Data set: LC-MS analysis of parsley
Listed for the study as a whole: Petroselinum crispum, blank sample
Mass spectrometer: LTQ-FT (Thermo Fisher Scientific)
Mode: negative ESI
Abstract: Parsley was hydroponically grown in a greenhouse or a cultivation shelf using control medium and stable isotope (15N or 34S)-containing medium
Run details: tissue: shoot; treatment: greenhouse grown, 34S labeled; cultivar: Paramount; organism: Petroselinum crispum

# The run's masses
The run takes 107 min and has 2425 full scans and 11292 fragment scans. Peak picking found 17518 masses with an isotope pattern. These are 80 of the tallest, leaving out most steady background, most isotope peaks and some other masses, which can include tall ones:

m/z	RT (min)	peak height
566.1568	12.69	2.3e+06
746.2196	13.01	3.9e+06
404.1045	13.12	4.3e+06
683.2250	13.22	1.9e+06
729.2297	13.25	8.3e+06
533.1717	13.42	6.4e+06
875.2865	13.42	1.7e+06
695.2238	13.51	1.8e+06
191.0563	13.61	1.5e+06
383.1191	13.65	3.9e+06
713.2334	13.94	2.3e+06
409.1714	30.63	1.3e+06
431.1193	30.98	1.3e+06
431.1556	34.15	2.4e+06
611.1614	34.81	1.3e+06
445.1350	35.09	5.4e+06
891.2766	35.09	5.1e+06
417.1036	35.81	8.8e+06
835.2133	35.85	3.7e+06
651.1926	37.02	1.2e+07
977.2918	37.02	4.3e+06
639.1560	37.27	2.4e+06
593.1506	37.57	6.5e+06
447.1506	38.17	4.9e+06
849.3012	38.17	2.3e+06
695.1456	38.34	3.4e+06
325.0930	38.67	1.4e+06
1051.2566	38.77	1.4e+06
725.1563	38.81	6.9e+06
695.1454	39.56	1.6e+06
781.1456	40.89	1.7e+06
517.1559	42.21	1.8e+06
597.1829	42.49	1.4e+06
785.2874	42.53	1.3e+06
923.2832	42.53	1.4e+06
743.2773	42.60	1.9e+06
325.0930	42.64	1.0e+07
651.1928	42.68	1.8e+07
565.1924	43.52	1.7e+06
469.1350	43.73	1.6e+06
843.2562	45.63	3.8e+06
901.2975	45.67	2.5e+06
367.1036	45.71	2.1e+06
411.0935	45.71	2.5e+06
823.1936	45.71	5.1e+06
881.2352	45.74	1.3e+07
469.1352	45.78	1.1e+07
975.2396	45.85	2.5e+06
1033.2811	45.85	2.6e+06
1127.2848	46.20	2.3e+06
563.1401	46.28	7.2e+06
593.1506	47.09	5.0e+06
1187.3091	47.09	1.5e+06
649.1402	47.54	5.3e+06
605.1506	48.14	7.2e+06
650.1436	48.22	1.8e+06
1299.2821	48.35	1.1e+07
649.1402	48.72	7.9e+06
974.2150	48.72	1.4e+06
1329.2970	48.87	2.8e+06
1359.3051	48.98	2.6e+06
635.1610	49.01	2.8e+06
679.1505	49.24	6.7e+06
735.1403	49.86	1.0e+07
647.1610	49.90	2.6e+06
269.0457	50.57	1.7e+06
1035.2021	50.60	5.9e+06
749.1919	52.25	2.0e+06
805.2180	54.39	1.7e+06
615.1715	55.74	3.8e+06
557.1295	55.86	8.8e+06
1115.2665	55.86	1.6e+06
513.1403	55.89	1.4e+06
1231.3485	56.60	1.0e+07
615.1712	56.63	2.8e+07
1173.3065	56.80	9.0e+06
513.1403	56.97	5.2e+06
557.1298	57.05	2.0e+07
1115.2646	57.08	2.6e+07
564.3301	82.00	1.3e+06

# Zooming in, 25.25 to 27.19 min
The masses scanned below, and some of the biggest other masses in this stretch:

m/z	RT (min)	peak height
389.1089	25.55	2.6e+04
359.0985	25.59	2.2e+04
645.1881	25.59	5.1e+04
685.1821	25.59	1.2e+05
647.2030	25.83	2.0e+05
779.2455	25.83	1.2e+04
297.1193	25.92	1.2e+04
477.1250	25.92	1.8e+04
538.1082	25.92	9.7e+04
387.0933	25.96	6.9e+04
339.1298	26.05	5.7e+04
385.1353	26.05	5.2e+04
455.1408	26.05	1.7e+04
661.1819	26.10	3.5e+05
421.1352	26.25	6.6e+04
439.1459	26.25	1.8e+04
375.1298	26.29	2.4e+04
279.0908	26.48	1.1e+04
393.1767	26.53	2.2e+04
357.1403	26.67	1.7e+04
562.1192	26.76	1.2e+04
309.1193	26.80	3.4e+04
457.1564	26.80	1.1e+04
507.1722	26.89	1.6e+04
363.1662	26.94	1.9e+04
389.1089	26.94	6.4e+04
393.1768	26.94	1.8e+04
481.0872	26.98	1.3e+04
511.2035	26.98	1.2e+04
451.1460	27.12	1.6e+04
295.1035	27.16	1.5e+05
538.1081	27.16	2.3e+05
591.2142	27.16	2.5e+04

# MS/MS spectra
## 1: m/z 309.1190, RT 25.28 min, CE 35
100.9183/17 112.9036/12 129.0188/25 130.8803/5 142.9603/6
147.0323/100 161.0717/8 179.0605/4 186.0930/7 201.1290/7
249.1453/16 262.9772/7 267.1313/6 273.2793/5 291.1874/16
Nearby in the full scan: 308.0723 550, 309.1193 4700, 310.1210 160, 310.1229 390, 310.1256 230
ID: Best ion formula, uncertain: C12H21O9-. A better scan would help confirm this. Some main peaks are unassigned, so the spectrum may be mixed.

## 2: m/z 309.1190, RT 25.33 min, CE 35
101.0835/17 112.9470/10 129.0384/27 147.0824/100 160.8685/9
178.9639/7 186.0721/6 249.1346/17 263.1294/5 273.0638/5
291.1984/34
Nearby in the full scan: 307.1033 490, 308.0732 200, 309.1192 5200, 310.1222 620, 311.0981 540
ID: Best ion formula, uncertain: C12H21O9-. This ion alone may not settle the call. Confidence 0.57.
Annotated peaks:
  147.0824 C10H11O-

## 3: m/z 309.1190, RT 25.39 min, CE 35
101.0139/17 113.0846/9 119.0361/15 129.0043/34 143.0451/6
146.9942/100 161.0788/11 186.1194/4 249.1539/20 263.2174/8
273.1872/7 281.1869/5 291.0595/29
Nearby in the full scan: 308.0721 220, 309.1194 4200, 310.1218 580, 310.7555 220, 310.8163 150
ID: Best ion formula, uncertain: C12H21O9-. This ion alone may not settle the call. Confidence 0.65.
Annotated peaks:
  146.9942 C4H3O6-

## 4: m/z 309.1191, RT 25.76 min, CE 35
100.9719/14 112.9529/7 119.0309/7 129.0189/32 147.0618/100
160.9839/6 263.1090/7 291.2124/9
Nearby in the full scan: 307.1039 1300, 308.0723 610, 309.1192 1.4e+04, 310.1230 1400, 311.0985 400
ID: Best ion formula, uncertain: C12H21O9-. Some main peaks are unassigned, so the spectrum may be mixed.

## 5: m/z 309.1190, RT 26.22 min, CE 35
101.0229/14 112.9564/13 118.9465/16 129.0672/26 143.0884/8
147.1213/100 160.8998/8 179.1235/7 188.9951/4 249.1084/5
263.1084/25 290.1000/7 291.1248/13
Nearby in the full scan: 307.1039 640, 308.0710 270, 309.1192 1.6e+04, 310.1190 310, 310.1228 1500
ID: Best ion formula, uncertain: C12H21O9-. A better scan would help confirm this. Some main peaks are unassigned, so the spectrum may be mixed.

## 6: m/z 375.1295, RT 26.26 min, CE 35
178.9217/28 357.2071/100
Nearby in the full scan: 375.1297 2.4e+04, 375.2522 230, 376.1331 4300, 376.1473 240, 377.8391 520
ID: The ion is C16H23O10-. A better scan would help confirm this. Some main peaks are unassigned, so the spectrum may be mixed.

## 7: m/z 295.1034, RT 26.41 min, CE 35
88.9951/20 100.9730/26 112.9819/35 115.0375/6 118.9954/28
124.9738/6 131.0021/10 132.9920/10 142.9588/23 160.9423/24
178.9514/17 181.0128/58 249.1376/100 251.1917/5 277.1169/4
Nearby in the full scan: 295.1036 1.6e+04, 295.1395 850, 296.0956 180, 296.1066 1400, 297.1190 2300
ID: The ion is C11H19O9-. A better scan would help confirm this. Some main peaks are unassigned, so the spectrum may be mixed.

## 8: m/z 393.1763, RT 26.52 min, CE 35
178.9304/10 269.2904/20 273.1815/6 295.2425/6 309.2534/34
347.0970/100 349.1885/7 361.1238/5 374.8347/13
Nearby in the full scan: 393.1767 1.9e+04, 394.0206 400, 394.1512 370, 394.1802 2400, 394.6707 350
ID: Best ion formula, uncertain: C17H29O10-. A better scan would help confirm this. Some main peaks are unassigned, so the spectrum may be mixed.

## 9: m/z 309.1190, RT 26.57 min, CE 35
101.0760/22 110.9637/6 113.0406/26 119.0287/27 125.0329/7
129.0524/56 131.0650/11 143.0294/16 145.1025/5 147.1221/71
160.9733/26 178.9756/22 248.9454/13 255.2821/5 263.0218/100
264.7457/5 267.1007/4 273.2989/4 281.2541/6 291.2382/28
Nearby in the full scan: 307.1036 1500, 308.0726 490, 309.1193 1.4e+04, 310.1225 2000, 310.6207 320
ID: The ion is C12H21O9-. A better scan would help confirm this. Some main peaks are unassigned, so the spectrum may be mixed.

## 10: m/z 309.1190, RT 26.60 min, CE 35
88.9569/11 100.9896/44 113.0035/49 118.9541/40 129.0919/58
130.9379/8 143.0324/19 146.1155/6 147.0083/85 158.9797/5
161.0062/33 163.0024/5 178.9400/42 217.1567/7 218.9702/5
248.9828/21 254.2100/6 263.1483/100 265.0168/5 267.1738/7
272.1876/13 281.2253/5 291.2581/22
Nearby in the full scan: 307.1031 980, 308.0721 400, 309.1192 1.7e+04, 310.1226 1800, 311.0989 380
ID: The ion is C12H21O9-. A better scan would help confirm this. Some main peaks are unassigned, so the spectrum may be mixed.

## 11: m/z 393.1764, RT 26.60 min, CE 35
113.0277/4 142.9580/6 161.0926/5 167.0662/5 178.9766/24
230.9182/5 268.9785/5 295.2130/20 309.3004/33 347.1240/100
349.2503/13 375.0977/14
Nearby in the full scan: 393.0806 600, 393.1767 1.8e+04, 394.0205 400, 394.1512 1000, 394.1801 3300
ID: Best ion formula, uncertain: C17H29O10-. A better scan would help confirm this. Some main peaks are unassigned, so the spectrum may be mixed.

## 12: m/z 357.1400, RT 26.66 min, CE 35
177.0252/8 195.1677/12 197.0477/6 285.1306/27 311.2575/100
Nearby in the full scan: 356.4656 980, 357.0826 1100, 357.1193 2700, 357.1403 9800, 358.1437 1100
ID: Best ion formula, uncertain: C13H25O11-. This ion alone may not settle the call. Some main peaks are unassigned, so the spectrum may be mixed.

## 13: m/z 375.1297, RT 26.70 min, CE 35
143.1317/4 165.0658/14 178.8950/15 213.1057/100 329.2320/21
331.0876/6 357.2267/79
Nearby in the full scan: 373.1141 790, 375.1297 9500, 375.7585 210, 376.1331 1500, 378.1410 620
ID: Best ion formula, uncertain: C16H23O10-. This ion alone may not settle the call. Some main peaks are unassigned, so the spectrum may be mixed.

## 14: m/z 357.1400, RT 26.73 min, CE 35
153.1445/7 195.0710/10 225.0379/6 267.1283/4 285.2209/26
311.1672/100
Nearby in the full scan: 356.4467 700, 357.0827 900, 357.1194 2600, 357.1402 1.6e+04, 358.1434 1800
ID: Best ion formula, uncertain: C13H25O11-. This ion alone may not settle the call. Some main peaks are unassigned, so the spectrum may be mixed.

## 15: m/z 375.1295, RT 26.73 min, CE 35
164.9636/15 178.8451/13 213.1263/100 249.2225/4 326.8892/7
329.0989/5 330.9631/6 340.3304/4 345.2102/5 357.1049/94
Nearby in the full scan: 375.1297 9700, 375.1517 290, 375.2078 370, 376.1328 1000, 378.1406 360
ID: Best ion formula, uncertain: C16H23O10-. This ion alone may not settle the call. Some main peaks are unassigned, so the spectrum may be mixed.

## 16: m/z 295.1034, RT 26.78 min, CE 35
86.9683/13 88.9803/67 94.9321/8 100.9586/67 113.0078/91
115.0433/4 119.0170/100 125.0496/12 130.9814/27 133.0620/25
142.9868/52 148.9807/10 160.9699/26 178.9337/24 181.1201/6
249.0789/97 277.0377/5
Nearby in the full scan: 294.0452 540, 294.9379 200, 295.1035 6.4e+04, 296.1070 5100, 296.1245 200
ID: The ion is C11H19O9-. A better scan would help confirm this. Some main peaks are unassigned, so the spectrum may be mixed.

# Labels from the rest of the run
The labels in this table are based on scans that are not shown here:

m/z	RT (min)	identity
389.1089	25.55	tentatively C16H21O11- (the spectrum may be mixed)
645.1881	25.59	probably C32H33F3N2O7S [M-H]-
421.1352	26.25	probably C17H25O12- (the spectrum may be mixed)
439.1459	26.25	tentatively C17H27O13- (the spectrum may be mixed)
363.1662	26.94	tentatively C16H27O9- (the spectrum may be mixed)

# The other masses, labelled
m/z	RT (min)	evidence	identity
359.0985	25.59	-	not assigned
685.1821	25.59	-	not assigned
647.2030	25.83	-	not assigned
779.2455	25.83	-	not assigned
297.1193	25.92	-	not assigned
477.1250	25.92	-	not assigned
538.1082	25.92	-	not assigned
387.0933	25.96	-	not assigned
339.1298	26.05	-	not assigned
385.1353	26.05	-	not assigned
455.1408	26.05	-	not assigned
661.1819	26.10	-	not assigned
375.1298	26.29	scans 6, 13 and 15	probably C16H23O10- (the spectrum may be mixed)
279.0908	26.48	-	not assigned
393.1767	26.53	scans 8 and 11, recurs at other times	tentatively C17H29O10- (the spectrum may be mixed) (perhaps background, or a peak's tail)
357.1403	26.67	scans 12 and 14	tentatively C13H25O11- (the spectrum may be mixed)
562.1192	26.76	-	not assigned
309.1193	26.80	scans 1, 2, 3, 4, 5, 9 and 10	tentatively C12H21O9- (the spectrum may be mixed)
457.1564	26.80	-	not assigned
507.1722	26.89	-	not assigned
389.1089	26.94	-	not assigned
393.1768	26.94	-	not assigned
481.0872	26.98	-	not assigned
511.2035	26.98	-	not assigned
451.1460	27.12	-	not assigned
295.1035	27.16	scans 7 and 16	probably C11H19O9- (the spectrum may be mixed)
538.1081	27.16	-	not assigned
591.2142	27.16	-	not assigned